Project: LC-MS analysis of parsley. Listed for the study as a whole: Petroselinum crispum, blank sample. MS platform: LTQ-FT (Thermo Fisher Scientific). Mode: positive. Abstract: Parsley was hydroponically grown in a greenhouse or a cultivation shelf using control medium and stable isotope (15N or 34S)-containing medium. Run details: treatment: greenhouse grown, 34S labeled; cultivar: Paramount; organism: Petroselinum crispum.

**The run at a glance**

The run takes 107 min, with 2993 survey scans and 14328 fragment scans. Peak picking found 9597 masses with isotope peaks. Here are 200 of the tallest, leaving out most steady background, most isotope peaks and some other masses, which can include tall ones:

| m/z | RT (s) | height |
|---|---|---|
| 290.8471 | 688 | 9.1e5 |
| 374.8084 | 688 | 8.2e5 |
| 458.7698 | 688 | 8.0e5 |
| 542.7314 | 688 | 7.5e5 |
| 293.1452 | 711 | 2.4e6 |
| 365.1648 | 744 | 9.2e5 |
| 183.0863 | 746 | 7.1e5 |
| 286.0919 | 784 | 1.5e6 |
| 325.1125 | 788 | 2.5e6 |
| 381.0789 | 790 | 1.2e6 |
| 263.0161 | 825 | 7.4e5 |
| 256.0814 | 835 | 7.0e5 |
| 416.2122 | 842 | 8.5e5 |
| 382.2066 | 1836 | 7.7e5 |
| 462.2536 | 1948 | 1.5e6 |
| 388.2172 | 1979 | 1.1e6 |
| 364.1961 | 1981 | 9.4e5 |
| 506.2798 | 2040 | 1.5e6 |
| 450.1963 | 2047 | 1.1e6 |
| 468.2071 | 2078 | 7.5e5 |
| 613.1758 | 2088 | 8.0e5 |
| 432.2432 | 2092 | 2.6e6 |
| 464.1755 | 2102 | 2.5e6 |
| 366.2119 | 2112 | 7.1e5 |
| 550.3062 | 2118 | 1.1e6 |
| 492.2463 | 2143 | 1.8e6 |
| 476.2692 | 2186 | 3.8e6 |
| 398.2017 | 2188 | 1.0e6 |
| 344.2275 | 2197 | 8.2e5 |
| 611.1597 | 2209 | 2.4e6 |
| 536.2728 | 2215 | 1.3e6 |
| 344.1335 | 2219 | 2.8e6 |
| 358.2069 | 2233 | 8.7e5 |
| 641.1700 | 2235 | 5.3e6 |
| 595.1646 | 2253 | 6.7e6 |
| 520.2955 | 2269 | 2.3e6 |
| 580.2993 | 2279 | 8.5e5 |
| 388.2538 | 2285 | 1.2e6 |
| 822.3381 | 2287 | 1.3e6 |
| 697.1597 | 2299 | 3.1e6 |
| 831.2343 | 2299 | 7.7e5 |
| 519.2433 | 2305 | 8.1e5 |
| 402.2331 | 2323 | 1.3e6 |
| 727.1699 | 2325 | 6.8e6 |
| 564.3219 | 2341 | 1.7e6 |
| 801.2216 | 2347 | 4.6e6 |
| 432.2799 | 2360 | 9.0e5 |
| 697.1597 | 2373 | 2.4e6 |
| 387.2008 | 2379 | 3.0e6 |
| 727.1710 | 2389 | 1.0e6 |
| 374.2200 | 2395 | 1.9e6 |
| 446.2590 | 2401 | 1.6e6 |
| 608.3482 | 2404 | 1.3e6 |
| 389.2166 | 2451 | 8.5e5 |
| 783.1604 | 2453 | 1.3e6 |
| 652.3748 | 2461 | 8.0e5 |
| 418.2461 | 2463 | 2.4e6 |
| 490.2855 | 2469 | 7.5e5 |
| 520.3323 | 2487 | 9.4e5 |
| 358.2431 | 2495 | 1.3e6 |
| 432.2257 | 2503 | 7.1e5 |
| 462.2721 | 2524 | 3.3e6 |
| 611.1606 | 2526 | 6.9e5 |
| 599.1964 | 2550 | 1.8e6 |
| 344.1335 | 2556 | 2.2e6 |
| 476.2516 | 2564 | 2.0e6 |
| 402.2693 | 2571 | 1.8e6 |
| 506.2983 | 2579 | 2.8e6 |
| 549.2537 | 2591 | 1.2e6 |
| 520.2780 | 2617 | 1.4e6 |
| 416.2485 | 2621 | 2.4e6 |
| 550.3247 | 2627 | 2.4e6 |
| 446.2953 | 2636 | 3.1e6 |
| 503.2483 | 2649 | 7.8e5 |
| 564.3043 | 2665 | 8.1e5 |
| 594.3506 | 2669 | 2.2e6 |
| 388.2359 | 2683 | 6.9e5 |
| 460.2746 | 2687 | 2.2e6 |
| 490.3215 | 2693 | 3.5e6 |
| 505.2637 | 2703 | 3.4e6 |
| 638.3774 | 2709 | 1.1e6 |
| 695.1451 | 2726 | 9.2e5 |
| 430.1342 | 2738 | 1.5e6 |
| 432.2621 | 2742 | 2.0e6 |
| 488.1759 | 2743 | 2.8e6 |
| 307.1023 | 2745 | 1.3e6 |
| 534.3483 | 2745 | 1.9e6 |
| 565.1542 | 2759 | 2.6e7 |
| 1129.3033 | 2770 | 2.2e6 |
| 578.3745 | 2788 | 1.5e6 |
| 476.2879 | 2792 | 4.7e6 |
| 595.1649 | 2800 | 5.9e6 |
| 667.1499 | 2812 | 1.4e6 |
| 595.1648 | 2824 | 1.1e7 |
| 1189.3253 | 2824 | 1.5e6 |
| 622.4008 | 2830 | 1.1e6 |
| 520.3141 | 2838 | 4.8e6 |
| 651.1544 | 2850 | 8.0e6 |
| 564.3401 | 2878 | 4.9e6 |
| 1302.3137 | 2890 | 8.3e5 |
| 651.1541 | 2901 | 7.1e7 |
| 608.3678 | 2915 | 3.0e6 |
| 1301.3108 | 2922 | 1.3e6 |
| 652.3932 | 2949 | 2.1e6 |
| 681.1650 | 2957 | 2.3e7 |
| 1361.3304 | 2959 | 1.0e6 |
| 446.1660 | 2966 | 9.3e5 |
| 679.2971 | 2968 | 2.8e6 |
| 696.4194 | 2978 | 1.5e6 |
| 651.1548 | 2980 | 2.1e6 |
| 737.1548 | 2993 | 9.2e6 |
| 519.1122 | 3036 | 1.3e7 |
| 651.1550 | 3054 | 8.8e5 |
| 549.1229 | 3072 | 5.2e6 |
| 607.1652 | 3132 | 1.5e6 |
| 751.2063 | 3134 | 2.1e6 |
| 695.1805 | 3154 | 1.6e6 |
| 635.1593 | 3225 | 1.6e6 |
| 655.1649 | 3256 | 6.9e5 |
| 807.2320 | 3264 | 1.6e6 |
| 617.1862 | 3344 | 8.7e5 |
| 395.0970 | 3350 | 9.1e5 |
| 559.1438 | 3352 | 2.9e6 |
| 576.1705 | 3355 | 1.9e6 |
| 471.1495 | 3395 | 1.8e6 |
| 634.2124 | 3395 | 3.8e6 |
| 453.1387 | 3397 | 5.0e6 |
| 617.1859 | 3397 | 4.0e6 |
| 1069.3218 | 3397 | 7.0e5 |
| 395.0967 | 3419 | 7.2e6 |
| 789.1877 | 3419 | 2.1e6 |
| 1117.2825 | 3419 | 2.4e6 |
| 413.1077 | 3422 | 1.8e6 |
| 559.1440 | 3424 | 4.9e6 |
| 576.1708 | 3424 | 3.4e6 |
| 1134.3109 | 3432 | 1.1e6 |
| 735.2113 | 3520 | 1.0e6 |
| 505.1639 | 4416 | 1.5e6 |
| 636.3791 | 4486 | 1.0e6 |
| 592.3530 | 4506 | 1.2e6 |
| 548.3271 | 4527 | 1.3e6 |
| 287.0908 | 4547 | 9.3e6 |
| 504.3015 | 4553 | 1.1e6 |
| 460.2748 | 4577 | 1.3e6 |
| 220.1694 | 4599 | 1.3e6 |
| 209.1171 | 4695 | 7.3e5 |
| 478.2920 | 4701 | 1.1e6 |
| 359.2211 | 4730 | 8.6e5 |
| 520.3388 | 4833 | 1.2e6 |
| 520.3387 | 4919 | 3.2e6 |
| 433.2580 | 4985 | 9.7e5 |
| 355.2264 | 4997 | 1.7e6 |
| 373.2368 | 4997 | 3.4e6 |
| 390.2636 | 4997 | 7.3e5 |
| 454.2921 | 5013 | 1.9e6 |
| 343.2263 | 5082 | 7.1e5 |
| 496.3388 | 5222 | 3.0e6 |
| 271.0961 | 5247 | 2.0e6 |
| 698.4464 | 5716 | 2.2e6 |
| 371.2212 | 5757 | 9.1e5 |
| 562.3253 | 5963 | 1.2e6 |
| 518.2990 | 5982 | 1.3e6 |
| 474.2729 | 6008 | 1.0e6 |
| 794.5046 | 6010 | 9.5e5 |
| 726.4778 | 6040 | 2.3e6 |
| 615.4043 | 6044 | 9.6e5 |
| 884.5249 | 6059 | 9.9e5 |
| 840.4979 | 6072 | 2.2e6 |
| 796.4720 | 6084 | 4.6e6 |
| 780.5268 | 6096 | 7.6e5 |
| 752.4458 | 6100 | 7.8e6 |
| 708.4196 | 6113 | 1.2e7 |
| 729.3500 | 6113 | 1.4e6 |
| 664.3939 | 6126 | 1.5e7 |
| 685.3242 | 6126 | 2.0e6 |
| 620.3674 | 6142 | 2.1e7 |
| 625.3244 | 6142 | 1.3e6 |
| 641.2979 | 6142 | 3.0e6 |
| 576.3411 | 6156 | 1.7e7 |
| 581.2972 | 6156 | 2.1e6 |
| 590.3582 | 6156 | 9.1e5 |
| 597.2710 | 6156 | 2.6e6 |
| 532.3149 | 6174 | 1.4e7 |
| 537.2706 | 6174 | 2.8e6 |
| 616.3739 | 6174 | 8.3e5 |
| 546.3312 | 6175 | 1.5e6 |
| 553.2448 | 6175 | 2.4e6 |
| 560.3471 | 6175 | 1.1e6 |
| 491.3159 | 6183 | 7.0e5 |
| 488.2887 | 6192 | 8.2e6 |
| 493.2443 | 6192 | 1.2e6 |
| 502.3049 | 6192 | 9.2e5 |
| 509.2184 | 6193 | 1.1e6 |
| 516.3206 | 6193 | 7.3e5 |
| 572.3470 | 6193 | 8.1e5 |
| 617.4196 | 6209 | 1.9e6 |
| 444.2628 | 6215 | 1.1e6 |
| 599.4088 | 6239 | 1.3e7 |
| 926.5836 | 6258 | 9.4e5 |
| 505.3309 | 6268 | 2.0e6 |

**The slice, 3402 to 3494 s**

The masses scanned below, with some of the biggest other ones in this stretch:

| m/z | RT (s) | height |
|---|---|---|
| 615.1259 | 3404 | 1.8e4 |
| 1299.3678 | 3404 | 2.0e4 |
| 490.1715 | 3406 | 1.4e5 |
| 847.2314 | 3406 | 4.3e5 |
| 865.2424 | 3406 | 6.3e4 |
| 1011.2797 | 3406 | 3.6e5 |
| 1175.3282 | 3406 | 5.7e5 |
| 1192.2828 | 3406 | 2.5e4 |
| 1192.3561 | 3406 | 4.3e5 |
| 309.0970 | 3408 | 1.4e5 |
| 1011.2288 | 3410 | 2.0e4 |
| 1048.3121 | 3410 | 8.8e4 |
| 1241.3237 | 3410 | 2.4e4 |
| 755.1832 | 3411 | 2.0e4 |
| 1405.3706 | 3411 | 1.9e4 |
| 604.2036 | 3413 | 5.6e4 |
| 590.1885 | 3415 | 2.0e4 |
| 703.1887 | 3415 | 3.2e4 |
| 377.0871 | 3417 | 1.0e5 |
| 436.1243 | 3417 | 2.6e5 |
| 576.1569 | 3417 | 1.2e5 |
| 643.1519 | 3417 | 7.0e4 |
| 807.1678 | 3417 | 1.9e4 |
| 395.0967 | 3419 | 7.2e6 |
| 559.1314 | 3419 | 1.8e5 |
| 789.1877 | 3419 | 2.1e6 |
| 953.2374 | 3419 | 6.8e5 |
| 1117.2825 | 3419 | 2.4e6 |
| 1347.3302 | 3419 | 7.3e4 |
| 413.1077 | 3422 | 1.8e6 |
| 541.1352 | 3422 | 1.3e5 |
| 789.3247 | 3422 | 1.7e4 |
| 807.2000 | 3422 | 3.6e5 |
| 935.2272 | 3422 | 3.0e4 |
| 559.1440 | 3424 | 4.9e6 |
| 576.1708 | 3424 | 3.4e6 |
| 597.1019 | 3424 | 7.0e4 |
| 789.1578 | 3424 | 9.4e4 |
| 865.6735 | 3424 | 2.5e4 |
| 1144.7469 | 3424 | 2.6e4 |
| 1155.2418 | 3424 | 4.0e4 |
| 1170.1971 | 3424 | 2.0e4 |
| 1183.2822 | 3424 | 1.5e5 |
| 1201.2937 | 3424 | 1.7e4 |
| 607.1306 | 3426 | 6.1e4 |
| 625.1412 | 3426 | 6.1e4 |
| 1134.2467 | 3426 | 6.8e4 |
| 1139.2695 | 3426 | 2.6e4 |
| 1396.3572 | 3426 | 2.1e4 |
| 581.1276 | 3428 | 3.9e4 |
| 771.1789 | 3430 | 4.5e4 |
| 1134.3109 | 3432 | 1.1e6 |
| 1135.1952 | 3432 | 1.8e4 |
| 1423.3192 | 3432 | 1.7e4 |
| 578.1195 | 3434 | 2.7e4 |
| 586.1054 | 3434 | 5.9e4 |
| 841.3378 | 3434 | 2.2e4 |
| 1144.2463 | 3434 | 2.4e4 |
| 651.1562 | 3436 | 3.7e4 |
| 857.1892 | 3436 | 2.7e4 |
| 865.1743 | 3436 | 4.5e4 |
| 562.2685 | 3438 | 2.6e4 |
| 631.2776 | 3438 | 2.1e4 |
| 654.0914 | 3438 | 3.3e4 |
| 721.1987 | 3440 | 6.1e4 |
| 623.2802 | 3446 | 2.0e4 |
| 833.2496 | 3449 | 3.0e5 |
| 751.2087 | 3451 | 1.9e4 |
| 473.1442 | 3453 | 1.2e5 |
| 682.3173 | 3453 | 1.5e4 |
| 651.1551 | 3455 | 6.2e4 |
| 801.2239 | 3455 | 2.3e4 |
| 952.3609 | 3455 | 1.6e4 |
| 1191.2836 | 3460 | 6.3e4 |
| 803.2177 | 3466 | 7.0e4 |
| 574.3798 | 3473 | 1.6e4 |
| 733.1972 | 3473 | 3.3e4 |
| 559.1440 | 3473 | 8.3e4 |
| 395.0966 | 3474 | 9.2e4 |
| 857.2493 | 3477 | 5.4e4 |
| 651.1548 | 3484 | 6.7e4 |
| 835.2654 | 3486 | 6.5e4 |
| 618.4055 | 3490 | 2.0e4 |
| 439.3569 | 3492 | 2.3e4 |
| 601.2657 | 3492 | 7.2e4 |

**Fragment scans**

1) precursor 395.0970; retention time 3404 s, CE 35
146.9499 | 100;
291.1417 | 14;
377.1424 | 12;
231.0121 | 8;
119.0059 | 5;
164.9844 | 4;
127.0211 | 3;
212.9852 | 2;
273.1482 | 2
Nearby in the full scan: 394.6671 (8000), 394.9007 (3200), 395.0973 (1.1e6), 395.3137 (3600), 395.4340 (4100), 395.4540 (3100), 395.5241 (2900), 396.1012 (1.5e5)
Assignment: The ion is C18H19O10+. This scan alone may not settle the call. Some main peaks are unassigned, so the spectrum may be mixed.

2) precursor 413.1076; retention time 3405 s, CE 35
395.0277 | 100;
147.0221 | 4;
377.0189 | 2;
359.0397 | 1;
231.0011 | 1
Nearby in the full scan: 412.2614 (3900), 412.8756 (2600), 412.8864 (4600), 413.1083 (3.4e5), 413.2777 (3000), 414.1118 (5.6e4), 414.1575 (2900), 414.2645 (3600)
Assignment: Tentative composition C18H21O11+. Another ion of the same compound would help confirm this. Some main peaks are unassigned, so the spectrum may be mixed.

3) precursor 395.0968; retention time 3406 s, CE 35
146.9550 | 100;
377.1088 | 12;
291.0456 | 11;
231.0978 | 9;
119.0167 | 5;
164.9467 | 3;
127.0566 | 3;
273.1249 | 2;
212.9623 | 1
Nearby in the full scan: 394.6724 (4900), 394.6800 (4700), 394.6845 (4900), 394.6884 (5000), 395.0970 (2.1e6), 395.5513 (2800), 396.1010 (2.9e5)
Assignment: The ion is C18H19O10+. This scan alone may not settle the call. Some main peaks are unassigned, so the spectrum may be mixed.

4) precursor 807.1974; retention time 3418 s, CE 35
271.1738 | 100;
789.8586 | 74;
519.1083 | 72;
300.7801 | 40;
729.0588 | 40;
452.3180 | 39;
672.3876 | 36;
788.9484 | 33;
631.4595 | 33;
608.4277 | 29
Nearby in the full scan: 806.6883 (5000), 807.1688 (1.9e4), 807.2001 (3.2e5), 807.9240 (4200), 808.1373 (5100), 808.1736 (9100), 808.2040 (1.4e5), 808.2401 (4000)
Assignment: Tentative composition C36H39O21+. Another ion of the same compound would help confirm this. Some main peaks are unassigned, so the spectrum may be mixed.

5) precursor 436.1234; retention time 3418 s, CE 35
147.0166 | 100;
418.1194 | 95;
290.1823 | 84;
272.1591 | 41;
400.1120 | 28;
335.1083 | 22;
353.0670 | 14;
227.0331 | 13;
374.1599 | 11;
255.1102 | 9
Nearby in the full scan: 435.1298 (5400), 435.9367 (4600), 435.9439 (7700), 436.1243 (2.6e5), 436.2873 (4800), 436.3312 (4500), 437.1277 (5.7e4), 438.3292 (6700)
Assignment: The ion is C20H22NO10+. Another ion of the same compound would help confirm this. Some main peaks are unassigned, so the spectrum may be mixed.

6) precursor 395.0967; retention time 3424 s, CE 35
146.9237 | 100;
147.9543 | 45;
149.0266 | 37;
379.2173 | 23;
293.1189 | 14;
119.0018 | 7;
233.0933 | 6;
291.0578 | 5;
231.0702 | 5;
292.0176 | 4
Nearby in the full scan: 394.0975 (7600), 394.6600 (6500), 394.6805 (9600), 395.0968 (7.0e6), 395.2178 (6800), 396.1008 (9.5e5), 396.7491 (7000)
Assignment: The ion is C18H19O10+. This scan alone may not settle the call. Some main peaks are unassigned, so the spectrum may be mixed.

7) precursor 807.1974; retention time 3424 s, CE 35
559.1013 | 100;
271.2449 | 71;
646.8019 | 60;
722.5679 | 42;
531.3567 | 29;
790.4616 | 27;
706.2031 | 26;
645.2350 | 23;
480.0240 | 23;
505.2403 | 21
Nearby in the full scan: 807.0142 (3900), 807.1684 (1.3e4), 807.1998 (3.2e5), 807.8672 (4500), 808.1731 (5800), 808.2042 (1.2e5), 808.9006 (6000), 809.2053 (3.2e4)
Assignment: Tentative composition C36H39O21+. Another ion of the same compound would help confirm this. Some main peaks are unassigned, so the spectrum may be mixed.

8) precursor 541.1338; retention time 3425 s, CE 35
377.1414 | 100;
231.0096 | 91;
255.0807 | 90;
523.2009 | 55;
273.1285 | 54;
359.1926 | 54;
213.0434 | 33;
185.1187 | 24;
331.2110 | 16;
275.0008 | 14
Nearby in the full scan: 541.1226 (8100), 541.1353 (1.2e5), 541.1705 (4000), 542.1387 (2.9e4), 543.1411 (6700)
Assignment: Tentative composition C27H25O12+. Another ion of the same compound would help confirm this.

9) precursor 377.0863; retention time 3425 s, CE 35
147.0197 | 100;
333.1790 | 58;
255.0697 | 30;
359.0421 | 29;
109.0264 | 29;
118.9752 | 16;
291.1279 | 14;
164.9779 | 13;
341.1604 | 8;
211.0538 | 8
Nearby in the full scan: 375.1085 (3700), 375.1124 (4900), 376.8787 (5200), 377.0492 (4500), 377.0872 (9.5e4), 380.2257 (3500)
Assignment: Tentative composition C18H17O9+. Another ion of the same compound would help confirm this. Some main peaks are unassigned, so the spectrum may be mixed.

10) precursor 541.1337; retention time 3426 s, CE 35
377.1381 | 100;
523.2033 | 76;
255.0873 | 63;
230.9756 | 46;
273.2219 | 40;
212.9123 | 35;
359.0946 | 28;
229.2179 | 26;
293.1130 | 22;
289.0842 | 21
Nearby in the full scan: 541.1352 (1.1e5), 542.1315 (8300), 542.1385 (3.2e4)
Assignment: Tentative composition C27H25O12+. Another ion of the same compound would help confirm this. Some main peaks are unassigned, so the spectrum may be mixed.

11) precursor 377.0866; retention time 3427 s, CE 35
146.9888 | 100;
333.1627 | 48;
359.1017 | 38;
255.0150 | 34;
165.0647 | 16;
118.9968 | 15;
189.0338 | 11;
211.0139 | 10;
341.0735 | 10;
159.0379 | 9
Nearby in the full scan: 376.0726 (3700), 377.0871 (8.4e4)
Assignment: Tentative composition C18H17O9+. Another ion of the same compound would help confirm this. Some main peaks are unassigned, so the spectrum may be mixed.

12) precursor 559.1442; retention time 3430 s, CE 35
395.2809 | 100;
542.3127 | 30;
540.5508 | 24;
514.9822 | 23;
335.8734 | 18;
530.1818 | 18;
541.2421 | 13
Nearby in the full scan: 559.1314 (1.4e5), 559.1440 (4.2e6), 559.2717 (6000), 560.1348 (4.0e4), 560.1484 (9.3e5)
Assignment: Tentative composition C27H27O13+. This scan alone may not settle the call. Some main peaks are unassigned, so the spectrum may be mixed.

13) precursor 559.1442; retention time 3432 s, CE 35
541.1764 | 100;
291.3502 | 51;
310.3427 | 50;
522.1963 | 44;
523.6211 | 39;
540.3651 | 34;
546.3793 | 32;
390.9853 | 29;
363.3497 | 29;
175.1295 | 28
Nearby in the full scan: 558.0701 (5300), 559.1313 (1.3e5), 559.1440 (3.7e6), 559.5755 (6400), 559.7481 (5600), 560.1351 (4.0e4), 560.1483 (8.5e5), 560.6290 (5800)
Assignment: Tentative composition C27H27O13+. This scan alone may not settle the call. Some main peaks are unassigned, so the spectrum may be mixed.

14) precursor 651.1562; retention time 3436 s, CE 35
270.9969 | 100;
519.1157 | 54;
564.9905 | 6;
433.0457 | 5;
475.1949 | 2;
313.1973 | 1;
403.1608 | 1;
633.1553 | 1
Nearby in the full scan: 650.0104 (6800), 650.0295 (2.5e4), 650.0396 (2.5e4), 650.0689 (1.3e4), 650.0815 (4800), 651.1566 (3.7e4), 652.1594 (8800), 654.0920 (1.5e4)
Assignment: The ion is C29H31O17+. This scan alone may not settle the call. Some main peaks are unassigned, so the spectrum may be mixed.

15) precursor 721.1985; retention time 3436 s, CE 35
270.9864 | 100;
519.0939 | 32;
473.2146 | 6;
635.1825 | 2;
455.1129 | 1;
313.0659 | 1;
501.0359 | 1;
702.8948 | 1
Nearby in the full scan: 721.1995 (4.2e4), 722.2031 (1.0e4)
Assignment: Ranked ion formulas (unconfirmed): C34H33N4O14+ 0.09. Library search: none.

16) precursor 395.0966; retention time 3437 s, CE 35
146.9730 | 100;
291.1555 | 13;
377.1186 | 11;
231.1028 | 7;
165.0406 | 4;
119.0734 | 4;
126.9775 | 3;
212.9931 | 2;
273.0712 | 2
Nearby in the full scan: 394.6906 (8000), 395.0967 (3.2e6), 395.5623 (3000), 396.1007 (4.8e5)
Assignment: The ion is C18H19O10+. This scan alone may not settle the call. Some main peaks are unassigned, so the spectrum may be mixed.

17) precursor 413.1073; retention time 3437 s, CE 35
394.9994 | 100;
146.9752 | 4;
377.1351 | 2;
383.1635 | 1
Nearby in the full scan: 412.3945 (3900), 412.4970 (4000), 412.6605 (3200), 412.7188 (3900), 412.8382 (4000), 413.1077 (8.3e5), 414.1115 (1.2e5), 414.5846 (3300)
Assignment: Tentative composition C18H21O11+. Another ion of the same compound would help confirm this. Some main peaks are unassigned, so the spectrum may be mixed.

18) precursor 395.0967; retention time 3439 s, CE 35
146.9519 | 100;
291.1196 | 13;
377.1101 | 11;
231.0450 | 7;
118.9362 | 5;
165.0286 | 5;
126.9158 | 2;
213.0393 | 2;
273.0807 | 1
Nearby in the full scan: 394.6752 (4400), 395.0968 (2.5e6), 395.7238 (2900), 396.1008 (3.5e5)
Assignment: The ion is C18H19O10+. This scan alone may not settle the call. Some main peaks are unassigned, so the spectrum may be mixed.

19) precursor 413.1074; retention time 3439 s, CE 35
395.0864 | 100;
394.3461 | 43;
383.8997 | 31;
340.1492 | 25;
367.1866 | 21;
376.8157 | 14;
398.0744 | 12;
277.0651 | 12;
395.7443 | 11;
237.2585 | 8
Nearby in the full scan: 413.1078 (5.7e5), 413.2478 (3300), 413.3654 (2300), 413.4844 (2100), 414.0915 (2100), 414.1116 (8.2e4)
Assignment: Tentative composition C18H21O11+. Another ion of the same compound would help confirm this. Some main peaks are unassigned, so the spectrum may be mixed.

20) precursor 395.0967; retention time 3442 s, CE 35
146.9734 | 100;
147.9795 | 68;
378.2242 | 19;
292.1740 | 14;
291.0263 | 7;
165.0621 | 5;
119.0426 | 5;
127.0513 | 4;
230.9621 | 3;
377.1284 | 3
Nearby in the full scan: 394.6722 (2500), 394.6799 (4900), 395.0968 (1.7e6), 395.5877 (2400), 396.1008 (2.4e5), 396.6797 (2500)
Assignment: The ion is C18H19O10+. This scan alone may not settle the call. Some main peaks are unassigned, so the spectrum may be mixed.

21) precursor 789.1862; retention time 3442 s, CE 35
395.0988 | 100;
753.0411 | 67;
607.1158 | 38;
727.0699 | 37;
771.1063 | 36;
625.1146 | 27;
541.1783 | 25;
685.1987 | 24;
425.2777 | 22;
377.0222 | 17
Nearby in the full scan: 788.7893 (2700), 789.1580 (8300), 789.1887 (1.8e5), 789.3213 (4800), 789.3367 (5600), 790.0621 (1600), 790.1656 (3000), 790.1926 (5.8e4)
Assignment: Tentative composition C36H37O20+. This scan alone may not settle the call.

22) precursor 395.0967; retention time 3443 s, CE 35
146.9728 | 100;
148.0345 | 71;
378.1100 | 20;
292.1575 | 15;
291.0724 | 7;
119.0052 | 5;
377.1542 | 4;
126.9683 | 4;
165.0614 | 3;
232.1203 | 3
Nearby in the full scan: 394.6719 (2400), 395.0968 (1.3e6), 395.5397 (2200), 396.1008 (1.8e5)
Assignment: The ion is C18H19O10+. This scan alone may not settle the call. Some main peaks are unassigned, so the spectrum may be mixed.

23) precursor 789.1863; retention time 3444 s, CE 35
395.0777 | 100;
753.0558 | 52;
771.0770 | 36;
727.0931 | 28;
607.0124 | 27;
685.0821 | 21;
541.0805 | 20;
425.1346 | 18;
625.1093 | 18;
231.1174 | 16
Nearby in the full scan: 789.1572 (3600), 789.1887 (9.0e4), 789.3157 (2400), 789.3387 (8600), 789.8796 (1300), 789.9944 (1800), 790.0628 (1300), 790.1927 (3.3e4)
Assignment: Tentative composition C36H37O20+.

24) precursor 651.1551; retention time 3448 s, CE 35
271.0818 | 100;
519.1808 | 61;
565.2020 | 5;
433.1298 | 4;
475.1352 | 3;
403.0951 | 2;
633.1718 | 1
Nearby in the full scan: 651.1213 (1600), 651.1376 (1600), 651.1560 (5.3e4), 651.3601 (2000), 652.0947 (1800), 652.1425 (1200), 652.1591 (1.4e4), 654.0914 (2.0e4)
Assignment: The ion is C29H31O17+. This scan alone may not settle the call.
Peak formulas, by exact mass: 433.1298: C25H21O7+; 271.0818: C12H15O7+

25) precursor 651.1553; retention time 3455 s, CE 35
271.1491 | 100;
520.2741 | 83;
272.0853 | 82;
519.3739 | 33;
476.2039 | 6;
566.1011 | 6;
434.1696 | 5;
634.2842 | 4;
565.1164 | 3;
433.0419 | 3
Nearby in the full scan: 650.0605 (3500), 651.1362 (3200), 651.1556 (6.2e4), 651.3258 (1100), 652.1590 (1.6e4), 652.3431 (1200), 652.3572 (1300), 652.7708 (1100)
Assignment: The ion is C29H31O17+. This scan alone may not settle the call.

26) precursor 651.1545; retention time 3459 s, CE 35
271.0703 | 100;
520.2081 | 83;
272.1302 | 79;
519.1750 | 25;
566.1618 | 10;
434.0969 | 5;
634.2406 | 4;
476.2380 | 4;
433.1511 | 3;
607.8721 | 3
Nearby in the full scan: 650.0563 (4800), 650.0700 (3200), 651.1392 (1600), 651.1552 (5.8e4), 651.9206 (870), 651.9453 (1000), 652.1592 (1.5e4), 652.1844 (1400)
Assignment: The ion is C29H31O17+. This scan alone may not settle the call. Some main peaks are unassigned, so the spectrum may be mixed.

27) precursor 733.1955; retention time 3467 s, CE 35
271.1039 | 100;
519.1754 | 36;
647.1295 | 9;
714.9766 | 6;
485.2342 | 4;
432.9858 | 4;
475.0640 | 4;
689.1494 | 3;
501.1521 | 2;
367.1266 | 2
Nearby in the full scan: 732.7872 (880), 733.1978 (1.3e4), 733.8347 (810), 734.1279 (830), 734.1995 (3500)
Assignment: Ranked ion formulas (unconfirmed): C33H34N4NaO14+ 0.11. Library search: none.

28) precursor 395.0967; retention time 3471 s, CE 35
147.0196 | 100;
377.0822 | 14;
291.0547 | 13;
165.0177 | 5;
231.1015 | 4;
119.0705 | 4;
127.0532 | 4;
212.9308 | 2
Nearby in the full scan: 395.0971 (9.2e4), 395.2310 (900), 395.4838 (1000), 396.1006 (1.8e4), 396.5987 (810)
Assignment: The ion is C18H19O10+. This scan alone may not settle the call. Some main peaks are unassigned, so the spectrum may be mixed.

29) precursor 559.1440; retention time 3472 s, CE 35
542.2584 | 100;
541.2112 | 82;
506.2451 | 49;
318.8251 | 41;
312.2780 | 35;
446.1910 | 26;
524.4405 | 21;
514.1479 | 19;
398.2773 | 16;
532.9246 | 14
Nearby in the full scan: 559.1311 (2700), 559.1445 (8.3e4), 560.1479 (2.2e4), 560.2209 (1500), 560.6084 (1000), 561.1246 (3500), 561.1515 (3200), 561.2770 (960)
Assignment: Tentative composition C27H27O13+. Some main peaks are unassigned, so the spectrum may be mixed.

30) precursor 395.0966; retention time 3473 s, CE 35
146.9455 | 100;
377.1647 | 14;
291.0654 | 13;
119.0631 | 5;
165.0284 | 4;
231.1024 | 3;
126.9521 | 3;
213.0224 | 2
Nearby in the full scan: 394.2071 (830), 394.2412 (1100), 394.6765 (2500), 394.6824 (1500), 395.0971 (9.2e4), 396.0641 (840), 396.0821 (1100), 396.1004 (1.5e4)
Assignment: The ion is C18H19O10+. This scan alone may not settle the call. Some main peaks are unassigned, so the spectrum may be mixed.

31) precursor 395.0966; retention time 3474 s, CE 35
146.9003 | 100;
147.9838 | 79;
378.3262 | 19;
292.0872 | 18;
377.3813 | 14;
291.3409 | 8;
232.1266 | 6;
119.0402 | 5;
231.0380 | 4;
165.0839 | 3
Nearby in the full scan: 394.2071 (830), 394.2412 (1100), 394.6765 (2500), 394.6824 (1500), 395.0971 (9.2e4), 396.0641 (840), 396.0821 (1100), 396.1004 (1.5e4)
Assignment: The ion is C18H19O10+. This scan alone may not settle the call. Some main peaks are unassigned, so the spectrum may be mixed.

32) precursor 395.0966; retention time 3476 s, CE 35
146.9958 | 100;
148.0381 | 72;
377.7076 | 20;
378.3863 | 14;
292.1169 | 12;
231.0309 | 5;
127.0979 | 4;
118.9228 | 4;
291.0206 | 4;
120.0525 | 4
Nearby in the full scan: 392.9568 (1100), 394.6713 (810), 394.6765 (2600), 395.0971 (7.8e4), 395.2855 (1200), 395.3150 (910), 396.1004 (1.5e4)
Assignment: The ion is C18H19O10+. This scan alone may not settle the call. Some main peaks are unassigned, so the spectrum may be mixed.

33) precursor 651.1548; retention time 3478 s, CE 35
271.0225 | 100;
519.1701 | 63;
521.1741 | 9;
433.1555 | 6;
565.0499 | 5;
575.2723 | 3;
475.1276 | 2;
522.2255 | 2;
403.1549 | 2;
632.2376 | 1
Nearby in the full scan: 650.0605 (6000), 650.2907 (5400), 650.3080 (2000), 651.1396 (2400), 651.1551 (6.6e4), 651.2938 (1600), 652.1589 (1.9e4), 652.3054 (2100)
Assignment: The ion is C29H31O17+. This scan alone may not settle the call.

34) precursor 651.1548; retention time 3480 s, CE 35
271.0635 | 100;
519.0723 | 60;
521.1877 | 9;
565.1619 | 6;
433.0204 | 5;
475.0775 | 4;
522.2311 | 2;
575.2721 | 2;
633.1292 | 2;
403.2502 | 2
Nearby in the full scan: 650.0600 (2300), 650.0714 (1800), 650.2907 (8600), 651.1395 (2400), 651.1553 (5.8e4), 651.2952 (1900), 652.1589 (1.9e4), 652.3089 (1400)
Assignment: The ion is C29H31O17+. This scan alone may not settle the call.

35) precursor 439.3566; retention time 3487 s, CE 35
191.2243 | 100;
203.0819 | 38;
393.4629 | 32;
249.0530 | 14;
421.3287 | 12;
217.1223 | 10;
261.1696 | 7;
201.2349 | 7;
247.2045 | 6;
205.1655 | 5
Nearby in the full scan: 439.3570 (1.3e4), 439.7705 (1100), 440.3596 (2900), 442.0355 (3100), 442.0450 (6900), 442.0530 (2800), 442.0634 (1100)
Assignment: Tentative composition C30H47O2+. This scan alone may not settle the call. Some main peaks are unassigned, so the spectrum may be mixed.

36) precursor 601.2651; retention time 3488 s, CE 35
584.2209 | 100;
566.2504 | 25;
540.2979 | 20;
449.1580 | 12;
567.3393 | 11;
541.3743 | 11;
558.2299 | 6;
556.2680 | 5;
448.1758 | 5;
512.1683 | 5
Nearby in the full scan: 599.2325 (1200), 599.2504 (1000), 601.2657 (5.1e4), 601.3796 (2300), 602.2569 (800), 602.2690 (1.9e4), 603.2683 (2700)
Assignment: The ion is C33H37N4O7+. This scan alone may not settle the call.

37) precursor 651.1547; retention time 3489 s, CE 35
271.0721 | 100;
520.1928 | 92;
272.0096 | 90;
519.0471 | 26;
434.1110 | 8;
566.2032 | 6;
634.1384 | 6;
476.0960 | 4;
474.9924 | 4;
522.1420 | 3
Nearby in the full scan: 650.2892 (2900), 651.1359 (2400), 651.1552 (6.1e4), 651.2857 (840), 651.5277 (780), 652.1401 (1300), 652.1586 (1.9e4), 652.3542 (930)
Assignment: The ion is C29H31O17+. This scan alone may not settle the call. Some main peaks are unassigned, so the spectrum may be mixed.

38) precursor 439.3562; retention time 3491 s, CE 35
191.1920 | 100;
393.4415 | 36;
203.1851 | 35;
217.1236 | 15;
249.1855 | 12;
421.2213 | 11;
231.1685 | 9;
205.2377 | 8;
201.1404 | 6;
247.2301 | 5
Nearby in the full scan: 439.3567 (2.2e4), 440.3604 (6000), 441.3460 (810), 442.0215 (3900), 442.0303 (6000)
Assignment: Tentative composition C30H47O2+. This scan alone may not settle the call. Some main peaks are unassigned, so the spectrum may be mixed.

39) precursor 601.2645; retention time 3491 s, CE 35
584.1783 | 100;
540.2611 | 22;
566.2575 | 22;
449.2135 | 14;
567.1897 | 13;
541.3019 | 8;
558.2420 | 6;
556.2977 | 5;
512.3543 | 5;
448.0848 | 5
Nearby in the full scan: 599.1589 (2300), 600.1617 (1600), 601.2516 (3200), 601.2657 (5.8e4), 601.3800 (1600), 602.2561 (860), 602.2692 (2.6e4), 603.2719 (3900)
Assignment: The ion is C33H37N4O7+. This scan alone may not settle the call. Some main peaks are unassigned, so the spectrum may be mixed.

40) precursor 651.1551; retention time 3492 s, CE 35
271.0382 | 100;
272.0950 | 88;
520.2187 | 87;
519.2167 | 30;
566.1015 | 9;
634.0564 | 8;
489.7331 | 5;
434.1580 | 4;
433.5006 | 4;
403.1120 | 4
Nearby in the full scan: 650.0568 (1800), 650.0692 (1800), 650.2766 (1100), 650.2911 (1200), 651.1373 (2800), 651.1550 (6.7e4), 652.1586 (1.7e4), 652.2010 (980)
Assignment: The ion is C29H31O17+. This scan alone may not settle the call. Some main peaks are unassigned, so the spectrum may be mixed.

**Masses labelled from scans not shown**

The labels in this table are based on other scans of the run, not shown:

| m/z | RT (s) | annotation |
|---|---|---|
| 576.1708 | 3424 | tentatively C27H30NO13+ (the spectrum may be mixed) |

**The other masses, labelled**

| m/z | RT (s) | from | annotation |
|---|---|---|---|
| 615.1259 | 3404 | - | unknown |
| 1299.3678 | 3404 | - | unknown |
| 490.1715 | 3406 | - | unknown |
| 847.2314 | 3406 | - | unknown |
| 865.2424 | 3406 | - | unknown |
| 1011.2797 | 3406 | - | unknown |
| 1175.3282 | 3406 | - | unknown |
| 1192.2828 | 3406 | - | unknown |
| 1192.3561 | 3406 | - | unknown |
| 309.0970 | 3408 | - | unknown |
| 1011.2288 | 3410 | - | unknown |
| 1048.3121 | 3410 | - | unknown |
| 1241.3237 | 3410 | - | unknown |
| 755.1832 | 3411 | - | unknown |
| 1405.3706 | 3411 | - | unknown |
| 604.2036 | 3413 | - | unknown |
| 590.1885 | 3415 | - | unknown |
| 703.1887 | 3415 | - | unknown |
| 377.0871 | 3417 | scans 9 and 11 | tentatively C18H17O9+ (the spectrum may be mixed) |
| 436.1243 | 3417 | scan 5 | probably C20H22NO10+ (the spectrum may be mixed) |
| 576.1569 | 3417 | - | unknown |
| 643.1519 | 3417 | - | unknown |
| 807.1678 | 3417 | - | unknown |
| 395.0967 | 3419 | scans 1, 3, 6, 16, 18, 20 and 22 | probably C18H19O10+ (the spectrum may be mixed) |
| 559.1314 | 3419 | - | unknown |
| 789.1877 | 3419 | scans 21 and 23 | tentatively C36H37O20+ |
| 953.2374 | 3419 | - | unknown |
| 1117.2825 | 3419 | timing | probably [2M+H]+ of the molecule that gives 559.1440 (tentatively C27H26O13) |
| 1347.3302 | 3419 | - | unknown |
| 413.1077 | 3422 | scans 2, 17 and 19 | tentatively C18H21O11+ (the spectrum may be mixed) |
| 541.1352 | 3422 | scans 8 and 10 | tentatively C27H25O12+ |
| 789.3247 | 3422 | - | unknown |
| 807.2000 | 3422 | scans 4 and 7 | tentatively C36H39O21+ (the spectrum may be mixed) |
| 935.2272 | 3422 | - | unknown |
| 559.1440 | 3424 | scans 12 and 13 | tentatively C27H27O13+ (the spectrum may be mixed), which with 581.1276, 597.1019 and 1117.2825 fits [M+H]+ of C27H26O13 |
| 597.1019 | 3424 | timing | probably [M+K]+ of the molecule that gives 559.1440 (tentatively C27H26O13) |
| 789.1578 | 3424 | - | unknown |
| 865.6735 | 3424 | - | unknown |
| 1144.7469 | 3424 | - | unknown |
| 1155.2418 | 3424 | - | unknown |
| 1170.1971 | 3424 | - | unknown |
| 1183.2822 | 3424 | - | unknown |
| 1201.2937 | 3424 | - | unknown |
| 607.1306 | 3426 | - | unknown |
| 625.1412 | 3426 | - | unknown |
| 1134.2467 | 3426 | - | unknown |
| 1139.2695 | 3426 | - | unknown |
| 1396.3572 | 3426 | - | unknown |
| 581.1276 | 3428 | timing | probably [M+Na]+ of the molecule that gives 559.1440 (tentatively C27H26O13) |
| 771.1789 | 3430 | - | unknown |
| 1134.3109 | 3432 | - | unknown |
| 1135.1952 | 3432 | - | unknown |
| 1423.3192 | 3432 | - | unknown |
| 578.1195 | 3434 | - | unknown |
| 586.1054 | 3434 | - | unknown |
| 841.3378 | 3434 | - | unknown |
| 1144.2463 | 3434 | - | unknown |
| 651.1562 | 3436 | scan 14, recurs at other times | probably C29H31O17+ (the spectrum may be mixed) (perhaps background, or a peak's tail) |
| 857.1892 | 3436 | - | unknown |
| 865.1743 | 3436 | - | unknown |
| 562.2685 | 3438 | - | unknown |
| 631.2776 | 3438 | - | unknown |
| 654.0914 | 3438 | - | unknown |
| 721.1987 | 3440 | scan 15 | unknown |
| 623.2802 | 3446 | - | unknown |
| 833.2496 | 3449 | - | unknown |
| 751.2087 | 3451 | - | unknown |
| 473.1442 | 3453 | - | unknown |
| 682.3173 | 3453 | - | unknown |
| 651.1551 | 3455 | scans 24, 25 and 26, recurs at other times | probably C29H31O17+ (perhaps background, or a peak's tail) |
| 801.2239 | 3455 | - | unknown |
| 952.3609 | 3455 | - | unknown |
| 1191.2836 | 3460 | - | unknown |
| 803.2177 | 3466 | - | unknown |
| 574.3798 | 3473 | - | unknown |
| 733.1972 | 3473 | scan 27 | unknown |
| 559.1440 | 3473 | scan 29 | tentatively C27H27O13+ (the spectrum may be mixed) |
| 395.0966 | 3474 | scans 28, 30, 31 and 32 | probably C18H19O10+ (the spectrum may be mixed) |
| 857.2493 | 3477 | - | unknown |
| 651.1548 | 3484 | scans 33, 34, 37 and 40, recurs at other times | probably C29H31O17+ (perhaps background, or a peak's tail) |
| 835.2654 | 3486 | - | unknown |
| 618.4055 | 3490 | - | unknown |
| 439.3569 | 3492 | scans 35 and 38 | tentatively C30H47O2+ (the spectrum may be mixed) |
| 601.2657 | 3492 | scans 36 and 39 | probably C33H37N4O7+ |

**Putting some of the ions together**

- At 3424 s, 4 masses probably come from one molecule, C27H26O13: 559.1440 [M+H]+, 581.1276 [M+Na]+, 597.1019 [M+K]+ and 1117.2825 [2M+H]+.